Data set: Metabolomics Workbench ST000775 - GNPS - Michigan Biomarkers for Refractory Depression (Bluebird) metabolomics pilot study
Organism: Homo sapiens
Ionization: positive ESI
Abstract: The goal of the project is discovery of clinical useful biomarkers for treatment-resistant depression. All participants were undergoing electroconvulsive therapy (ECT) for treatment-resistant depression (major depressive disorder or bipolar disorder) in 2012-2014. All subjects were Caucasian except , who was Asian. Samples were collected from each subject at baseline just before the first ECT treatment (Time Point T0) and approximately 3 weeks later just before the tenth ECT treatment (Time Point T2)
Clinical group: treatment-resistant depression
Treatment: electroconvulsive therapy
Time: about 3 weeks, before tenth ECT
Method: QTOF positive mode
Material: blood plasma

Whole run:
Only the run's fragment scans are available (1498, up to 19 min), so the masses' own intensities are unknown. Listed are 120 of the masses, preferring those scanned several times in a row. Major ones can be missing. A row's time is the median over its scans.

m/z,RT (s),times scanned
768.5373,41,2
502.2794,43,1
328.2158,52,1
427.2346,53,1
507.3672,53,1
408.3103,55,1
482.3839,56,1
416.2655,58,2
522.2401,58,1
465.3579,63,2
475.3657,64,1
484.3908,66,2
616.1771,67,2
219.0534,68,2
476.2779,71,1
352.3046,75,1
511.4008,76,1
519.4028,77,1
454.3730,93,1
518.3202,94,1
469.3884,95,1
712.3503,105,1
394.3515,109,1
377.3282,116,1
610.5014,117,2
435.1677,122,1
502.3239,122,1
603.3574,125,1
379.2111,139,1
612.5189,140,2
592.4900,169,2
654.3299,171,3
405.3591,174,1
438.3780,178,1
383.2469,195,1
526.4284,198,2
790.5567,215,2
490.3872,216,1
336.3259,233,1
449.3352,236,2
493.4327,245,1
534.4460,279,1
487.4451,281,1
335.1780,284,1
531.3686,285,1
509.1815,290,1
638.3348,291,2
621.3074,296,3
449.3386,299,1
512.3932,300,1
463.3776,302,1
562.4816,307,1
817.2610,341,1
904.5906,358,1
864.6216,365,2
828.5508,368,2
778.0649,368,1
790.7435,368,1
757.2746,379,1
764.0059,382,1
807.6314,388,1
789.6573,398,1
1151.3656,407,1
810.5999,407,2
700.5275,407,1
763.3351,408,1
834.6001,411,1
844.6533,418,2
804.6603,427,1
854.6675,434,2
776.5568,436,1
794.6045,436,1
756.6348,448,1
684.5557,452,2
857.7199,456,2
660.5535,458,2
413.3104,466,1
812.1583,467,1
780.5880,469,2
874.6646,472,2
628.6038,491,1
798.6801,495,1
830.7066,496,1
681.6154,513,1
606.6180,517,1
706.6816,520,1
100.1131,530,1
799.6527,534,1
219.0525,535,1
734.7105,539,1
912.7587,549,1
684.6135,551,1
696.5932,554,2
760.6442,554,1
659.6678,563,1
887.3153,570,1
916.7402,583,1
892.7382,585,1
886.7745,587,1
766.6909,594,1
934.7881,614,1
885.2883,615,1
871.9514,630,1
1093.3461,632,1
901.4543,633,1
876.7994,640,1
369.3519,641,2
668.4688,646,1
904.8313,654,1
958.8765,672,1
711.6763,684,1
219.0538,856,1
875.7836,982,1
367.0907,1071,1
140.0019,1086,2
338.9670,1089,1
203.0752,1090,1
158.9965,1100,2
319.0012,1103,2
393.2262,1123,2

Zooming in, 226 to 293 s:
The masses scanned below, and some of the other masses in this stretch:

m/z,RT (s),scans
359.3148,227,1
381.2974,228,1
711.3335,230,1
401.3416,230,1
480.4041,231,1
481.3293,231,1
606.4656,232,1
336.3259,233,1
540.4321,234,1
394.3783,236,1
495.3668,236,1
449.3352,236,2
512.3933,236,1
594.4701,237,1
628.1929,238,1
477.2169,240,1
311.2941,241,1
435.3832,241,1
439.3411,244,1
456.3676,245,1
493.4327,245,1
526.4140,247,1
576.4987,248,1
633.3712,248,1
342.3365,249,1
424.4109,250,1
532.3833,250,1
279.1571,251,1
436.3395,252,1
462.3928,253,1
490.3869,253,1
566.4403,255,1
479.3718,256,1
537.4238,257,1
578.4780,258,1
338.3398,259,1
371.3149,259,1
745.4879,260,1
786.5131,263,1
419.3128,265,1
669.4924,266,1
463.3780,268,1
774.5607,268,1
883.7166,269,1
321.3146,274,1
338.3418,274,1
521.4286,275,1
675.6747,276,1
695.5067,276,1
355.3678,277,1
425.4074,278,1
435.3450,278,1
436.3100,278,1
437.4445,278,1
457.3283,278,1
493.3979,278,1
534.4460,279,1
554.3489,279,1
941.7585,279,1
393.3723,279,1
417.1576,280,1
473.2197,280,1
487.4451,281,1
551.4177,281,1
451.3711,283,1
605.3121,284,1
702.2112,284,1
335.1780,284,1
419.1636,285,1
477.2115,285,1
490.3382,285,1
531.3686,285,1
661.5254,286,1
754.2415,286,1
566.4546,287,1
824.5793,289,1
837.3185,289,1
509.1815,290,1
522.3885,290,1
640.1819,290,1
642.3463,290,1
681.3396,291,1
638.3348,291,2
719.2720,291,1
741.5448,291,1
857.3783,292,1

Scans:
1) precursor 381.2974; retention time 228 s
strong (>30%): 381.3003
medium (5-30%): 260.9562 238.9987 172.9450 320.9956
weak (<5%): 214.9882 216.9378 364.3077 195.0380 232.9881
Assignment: Ion formula probably C21H42NaO4+. This ion alone may not settle the call.

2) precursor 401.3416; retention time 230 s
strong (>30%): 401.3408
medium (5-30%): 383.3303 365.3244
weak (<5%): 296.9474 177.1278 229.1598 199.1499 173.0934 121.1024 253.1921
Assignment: Ion formula C27H45O2+; adduct and structure open.
Assigned peaks: 121.1024 C9H13+; 177.1278 C12H17O+; 229.1598 C16H21O+; 383.3303 C27H43O+; 401.3408 precursor
Candidates for C27H44O2 [M+H]+, with the chance of each: 0.35 alfacalcidol, C=C1C(=CC=C2CCCC3(C)C2CCC3C(C)CCCC(C)C)CC(O)CC1O; 0.16 cholesta-5,7-dien-3beta,25-diol, CC(CCCC(C)(C)O)C1CCC2C3=CC=C4CC(O)CCC4(C)C3CCC21C; 0.05 7-Dehydrocholesterol 5,6-oxide, CC(C)CCCC(C)C1CCC2C3=CC4OC45CC(O)CCC5(C)C3CCC21C; 0.44 not listed

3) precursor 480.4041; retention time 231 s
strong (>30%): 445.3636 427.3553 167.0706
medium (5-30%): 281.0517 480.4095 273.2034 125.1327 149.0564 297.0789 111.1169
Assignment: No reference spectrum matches. No formula scored well. Small ions: 125.1327 C9H17+, 111.1169 C8H15+.

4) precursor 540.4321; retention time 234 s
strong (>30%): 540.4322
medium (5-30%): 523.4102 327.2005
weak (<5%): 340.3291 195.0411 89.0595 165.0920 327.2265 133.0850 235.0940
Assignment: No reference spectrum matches. No formula scored well. Mass differences fit NH3 to 523.4102. Small ions: 89.0595 C4H9O2+.

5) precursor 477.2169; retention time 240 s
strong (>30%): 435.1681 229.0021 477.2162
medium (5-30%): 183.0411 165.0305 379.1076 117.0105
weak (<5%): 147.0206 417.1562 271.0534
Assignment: Ion formula probably C22H39O7P2+. Class: Benzene and substituted derivatives.
Assigned peaks: 147.0206 C5H8O3P+; 165.0305 C5H10O4P+; 229.0021 C5H11O6P2+; 379.1076 C15H25O7P2+; 435.1681 C19H33O7P2+; 477.2162 precursor

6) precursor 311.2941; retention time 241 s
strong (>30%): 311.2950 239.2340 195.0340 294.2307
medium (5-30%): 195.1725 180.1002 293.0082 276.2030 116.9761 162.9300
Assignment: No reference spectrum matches. No formula scored well.

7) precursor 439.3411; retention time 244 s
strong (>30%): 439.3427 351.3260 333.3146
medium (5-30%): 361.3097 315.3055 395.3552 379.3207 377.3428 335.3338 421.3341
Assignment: Ion formula C26H47O5+; adduct and structure open.
Assigned peaks: 315.3055 C23H39+; 333.3146 C23H41O+; 335.3338 C23H43O+; 351.3260 C23H43O2+; 361.3097 C24H41O2+; 377.3428 C25H45O2+; 379.3207 C24H43O3+; 395.3552 C25H47O3+; 421.3341 C26H45O4+; 439.3427 precursor

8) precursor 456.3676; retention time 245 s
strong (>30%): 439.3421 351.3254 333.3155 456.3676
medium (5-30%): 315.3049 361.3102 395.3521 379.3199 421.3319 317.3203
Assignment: Ion C26H50NO5+, likely [M+NH4]+ of C26H46O5; structure open.
Assigned peaks: 315.3049 C23H39+; 317.3203 C23H41+; 333.3155 C23H41O+; 351.3254 C23H43O2+; 361.3102 C24H41O2+; 379.3199 C24H43O3+; 395.3521 C25H47O3+; 421.3319 C26H45O4+; 439.3421 C26H47O5+; 456.3676 precursor
Candidates for C26H46O5 [M+NH4]+, with the chance of each: 0.46 CCCCCCCCCCCCCCCCCC=C1CC(CO)(COC(C)=O)OC1=O; 0.54 not listed

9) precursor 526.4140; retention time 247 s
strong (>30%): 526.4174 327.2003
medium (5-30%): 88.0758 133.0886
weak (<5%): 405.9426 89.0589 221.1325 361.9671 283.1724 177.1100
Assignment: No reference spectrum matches. No formula scored well. Small ions: 89.0589 C4H9O2+, 88.0758 C4H10NO+.

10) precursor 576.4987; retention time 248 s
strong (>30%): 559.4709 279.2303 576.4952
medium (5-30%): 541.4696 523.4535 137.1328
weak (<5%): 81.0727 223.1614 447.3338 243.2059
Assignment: Ion formula probably C36H66NO4+. This spectrum alone may not be enough to confirm it.
Assigned peaks: 137.1328 C10H17+; 523.4535 C36H59O2+; 559.4709 C36H63O4+; 576.4952 precursor

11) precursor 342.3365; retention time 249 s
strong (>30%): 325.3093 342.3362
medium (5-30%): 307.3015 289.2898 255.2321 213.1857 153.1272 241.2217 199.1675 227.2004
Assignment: Ion formula C21H44NO2+; adduct and structure open.
Assigned peaks: 153.1272 C10H17O+; 213.1857 C13H25O2+; 227.2004 C14H27O2+; 255.2321 C16H31O2+; 289.2898 C21H37+; 307.3015 C21H39O+; 325.3093 C21H41O2+; 342.3362 precursor
Candidates for C21H40O2 [M+NH4]+, with the chance of each: 0.12 10-[(1R,2S)-2-octylcyclopropyl]decanoic acid, CCCCCCCCC1CC1CCCCCCCCCC(=O)O; 0.88 not listed

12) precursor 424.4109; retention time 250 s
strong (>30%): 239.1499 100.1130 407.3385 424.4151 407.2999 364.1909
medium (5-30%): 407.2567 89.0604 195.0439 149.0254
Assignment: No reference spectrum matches. No formula scored well. Small ions: 100.1130 C6H14N+, 89.0604 C4H9O2+.

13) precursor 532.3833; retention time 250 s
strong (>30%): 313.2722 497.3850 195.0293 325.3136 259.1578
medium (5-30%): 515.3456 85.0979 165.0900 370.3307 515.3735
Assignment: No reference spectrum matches. No formula scored well. Mass differences fit C6H10O5 to 370.3307.

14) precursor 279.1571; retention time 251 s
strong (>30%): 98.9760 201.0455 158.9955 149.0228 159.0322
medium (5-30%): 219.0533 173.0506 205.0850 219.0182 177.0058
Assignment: Reads as calcium adduct ion (CaC10H27N2O4+).

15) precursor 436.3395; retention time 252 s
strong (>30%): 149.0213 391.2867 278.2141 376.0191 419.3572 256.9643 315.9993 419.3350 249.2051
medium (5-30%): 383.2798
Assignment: Ion formula probably C26H46NO4+. This scan alone may not settle the call.

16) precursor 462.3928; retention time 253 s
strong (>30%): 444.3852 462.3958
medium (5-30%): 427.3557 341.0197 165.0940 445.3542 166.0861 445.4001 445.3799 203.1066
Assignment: Ion formula probably C29H52NO3+.
Assigned peaks: 166.0861 C9H12NO2+; 203.1066 C13H15O2+; 427.3557 C29H47O2+; 444.3852 C29H50NO2+; 462.3958 precursor

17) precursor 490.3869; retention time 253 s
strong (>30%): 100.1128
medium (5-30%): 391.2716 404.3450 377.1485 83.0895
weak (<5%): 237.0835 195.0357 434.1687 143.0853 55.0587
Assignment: Ion formula probably C30H52NO4+.
Assigned peaks: 100.1128 C6H14N+; 391.2716 C23H37NO4+•

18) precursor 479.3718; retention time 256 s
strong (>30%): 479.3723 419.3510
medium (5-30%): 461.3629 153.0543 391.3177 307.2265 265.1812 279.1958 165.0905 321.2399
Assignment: Ion C29H51O5+, likely [M+H]+ of C29H50O5; structure open.
Assigned peaks: 153.0543 C8H9O3+; 165.0905 C10H13O2+; 265.1812 C16H25O3+; 279.1958 C17H27O3+; 307.2265 C19H31O3+; 419.3510 C27H47O3+; 461.3629 C29H49O4+; 479.3723 precursor

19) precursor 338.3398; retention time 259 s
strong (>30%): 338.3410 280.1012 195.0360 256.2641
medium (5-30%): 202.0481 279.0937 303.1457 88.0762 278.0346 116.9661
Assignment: Ion formula probably C22H44NO+. This scan alone may not settle the call.

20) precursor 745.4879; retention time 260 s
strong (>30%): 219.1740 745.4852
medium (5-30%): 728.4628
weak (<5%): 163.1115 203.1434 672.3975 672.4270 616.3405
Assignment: Tentatively CC(C)(C)c1cc(Cn2c(=O)n(Cc3cc(C(C)(C)C)c(O)c(C(C)(C)C)c3)c(=O)n(Cc3cc(C(C)(C)C)c(O)c(C(C)(C)C)c3)c2=O)ccc1O (C44H61N3O6, [M+NH4]+).
Assigned peaks: 219.1740 C15H23O+; 728.4628 C44H62N3O6+; 745.4852 precursor
Candidates for C44H61N3O6 [M+NH4]+, with the chance of each: 0.67 CC(C)(C)c1cc(Cn2c(=O)n(Cc3cc(C(C)(C)C)c(O)c(C(C)(C)C)c3)c(=O)n(Cc3cc(C(C)(C)C)c(O)c(C(C)(C)C)c3)c2=O)ccc1O; 0.33 not listed

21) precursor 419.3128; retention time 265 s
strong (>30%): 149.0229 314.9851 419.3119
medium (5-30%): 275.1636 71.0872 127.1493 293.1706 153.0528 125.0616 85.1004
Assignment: Ion formula probably C26H43O4+.
Assigned peaks: 85.1004 C6H13+; 127.1493 C9H19+; 149.0229 C8H5O3+; 275.1636 C17H23O3+; 419.3119 precursor
Candidates for C26H42O4 [M+H]+, with the chance of each: 0.25 Diisononyl phthalate, CC(C)CCCCCCOC(=O)c1ccccc1C(=O)OCCCCCCC(C)C; 0.03 Bis(3,5,5-trimethylhexyl) phthalate, CC(CCOC(=O)c1ccccc1C(=O)OCCC(C)CC(C)(C)C)CC(C)(C)C; 0.72 not listed

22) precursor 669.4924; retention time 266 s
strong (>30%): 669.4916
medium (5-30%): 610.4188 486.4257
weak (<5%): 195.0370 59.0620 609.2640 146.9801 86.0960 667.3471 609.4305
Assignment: A weak lead: SM 30:1;O2, C35H71N2O6P, [M+Na]+.
Assigned peaks: 610.4188 C32H62NNaO6P+; 669.4916 precursor

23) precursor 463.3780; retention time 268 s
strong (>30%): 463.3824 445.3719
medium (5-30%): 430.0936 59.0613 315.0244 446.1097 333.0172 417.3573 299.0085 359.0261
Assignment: Ion formula probably C29H51O4+.

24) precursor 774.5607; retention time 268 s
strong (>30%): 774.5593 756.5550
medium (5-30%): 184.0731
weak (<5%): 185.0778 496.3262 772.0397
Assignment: A weak lead: PC 34:2;O, C42H80NO9P, [M+H]+.
Assigned peaks: 184.0731 C5H15NO4P+; 756.5550 C42H79NO8P+; 774.5593 precursor

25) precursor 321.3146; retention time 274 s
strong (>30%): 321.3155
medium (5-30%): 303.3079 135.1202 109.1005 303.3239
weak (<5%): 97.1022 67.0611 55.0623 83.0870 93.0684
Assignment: Ion formula C22H41O+; adduct and structure open. This ion alone may not settle the call.

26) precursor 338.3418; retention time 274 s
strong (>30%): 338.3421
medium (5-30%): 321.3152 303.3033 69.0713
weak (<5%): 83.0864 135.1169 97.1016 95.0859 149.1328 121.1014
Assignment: Ion formula C22H44NO+; adduct and structure open.
Assigned peaks: 83.0864 C6H11+; 95.0859 C7H11+; 97.1016 C7H13+; 121.1014 C9H13+; 135.1169 C10H15+; 149.1328 C11H17+; 303.3033 C22H39+; 321.3152 C22H41O+; 338.3421 precursor

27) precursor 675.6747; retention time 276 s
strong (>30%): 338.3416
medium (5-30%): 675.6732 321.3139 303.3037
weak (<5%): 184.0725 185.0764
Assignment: Ion formula C44H87N2O2+; adduct and structure open.
Assigned peaks: 303.3037 C22H39+; 321.3139 C22H41O+; 338.3416 C22H44NO+; 675.6732 precursor

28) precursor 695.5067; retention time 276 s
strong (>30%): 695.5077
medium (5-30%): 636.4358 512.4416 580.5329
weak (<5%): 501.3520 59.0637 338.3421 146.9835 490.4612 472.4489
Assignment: Lipid SM 32:2;O2 (C37H73N2O6P, [M+Na]+); chains and positions are not fixed.
Assigned peaks: 636.4358 C34H64NNaO6P+; 695.5077 precursor

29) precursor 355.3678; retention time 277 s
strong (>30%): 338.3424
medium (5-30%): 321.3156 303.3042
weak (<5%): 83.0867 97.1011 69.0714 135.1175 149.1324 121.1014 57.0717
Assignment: Ion formula probably C22H47N2O+.
Assigned peaks: 338.3424 C22H44NO+

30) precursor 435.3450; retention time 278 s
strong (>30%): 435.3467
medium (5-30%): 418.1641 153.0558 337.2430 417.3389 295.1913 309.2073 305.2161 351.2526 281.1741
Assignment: Ion formula probably C27H47O4+. This scan alone may not settle the call.

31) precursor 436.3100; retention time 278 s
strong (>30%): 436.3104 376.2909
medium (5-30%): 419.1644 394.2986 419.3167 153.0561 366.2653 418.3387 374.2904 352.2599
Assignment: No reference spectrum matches. No formula scored well. Mass differences fit C2H4O2 to 376.2909.

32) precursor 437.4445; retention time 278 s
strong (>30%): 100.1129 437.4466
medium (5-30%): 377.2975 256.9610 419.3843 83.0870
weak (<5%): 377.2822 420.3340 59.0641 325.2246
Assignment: Ion C28H57N2O+, likely [M+H]+ of C28H56N2O; structure open.
Assigned peaks: 100.1129 C6H14N+; 437.4466 precursor

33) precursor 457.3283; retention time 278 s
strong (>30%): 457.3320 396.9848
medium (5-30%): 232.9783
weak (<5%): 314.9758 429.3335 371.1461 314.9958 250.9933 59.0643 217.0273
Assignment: Ion formula probably C27H46NaO4+. This ion alone may not settle the call.

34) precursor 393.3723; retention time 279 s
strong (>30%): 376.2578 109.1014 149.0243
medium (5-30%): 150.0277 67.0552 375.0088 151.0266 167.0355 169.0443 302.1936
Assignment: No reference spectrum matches. No formula scored well. Small ions: 109.1014 C8H13+, 67.0552 C5H7+.

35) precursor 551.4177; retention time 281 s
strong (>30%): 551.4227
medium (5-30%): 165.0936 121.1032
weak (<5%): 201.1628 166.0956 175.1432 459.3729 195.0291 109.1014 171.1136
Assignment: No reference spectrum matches. No formula scored well. Small ions: 109.1014 C8H13+.

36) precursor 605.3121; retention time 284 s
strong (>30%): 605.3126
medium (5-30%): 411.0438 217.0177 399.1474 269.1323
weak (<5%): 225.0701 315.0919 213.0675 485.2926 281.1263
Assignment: Ion formula probably C33H51O6P2+.
Assigned peaks: 213.0675 C10H14O3P+; 217.0177 C8H11O3P2+; 399.1474 C19H29O5P2+; 605.3126 precursor

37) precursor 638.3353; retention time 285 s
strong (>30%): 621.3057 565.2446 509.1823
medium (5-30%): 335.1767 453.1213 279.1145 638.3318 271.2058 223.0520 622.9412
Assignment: Ion formula C33H54NO7P2+; adduct and structure open. This ion alone may not settle the call.

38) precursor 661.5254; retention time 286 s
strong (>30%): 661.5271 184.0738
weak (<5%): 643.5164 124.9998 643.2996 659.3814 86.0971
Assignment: SM 31:1;O2, C36H73N2O6P, [M+H]+; sphingomyelin by its class-specific fragments. Sum composition; the individual chains are not resolved.
Assigned peaks: 184.0738 C5H15NO4P+; 661.5271 precursor

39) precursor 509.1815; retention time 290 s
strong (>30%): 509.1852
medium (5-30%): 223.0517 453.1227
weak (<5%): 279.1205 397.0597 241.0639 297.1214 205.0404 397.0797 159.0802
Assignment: Reads as metal adduct ion.

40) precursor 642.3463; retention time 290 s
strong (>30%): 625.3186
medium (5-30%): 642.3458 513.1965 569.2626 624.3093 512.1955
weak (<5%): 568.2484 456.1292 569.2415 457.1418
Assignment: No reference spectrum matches. No formula scored well.

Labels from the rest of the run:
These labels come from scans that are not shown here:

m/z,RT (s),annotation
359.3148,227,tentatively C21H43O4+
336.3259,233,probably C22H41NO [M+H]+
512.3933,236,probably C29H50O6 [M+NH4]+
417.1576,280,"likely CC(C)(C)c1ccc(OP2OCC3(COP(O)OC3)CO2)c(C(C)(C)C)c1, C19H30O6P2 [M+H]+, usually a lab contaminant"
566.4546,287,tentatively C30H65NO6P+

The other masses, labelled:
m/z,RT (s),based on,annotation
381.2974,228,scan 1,tentatively C21H42NaO4+
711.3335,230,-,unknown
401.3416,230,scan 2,C27H45O2+
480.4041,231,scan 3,unknown
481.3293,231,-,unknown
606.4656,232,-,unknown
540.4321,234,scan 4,unknown
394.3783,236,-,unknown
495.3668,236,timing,probably [M+H]+ of the molecule that gives 512.3933 (C29H50O6)
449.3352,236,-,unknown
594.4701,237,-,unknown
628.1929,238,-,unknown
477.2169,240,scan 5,tentatively C22H39O7P2+
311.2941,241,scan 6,unknown
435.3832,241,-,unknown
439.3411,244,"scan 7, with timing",probably [M+H]+ of the molecule that gives 456.3676 (C26H46O5)
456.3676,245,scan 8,probably C26H46O5 [M+NH4]+
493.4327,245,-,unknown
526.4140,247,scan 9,unknown
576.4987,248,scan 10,tentatively C36H66NO4+
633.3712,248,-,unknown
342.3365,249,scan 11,C21H44NO2+
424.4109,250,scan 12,unknown
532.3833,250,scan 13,unknown
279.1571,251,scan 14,probably a calcium adduct ion
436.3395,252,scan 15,tentatively C26H46NO4+
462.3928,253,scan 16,tentatively C29H52NO3+
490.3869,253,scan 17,tentatively C30H52NO4+
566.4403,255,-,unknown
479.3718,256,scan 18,probably C29H50O5 [M+H]+
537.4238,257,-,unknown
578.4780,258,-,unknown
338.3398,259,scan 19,tentatively C22H44NO+
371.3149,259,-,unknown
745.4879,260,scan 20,"tentatively CC(C)(C)c1cc(Cn2c(=O)n(Cc3cc(C(C)(C)C)c(O)c(C(C)(C)C)c3)c(=O)n(Cc3cc(C(C)(C)C)c(O)c(C(C)(C)C)c3)c2=O)ccc1O, C44H61N3O6 [M+NH4]+, usually a lab contaminant"
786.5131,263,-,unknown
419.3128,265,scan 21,tentatively C26H43O4+
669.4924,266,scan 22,"tentatively SM 30:1;O2, C35H71N2O6P [M+Na]+"
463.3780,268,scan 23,tentatively C29H51O4+
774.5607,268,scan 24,"tentatively PC 34:2;O, C42H80NO9P [M+H]+"
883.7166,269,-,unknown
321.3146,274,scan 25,probably C22H41O+
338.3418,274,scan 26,C22H44NO+
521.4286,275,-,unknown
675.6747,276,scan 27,C44H87N2O2+
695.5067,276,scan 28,"SM 32:2;O2, C37H73N2O6P [M+Na]+"
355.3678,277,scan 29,tentatively C22H47N2O+
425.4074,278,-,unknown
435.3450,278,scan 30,tentatively C27H47O4+
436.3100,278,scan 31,unknown
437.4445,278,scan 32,probably C28H56N2O [M+H]+
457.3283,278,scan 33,tentatively C27H46NaO4+
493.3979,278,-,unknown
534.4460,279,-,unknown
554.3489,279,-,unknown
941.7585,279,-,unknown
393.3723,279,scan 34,unknown
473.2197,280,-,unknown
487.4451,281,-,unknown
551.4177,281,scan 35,unknown
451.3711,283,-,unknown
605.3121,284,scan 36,tentatively C33H51O6P2+
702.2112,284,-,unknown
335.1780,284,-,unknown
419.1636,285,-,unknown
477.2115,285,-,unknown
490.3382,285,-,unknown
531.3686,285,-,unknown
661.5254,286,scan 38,"SM 31:1;O2, C36H73N2O6P [M+H]+"
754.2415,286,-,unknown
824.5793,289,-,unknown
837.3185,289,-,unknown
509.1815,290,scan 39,probably a metal adduct ion
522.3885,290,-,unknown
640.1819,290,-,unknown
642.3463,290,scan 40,unknown
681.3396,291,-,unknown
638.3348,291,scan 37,probably C33H54NO7P2+
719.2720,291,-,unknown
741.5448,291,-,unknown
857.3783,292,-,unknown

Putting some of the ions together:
- At 236 s, 2 masses probably come from one molecule, C29H50O6: 512.3933 [M+NH4]+ and 495.3668 [M+H]+.
- At 245 s, 2 masses probably come from one molecule, C26H46O5: 456.3676 [M+NH4]+ and 439.3411 [M+H]+.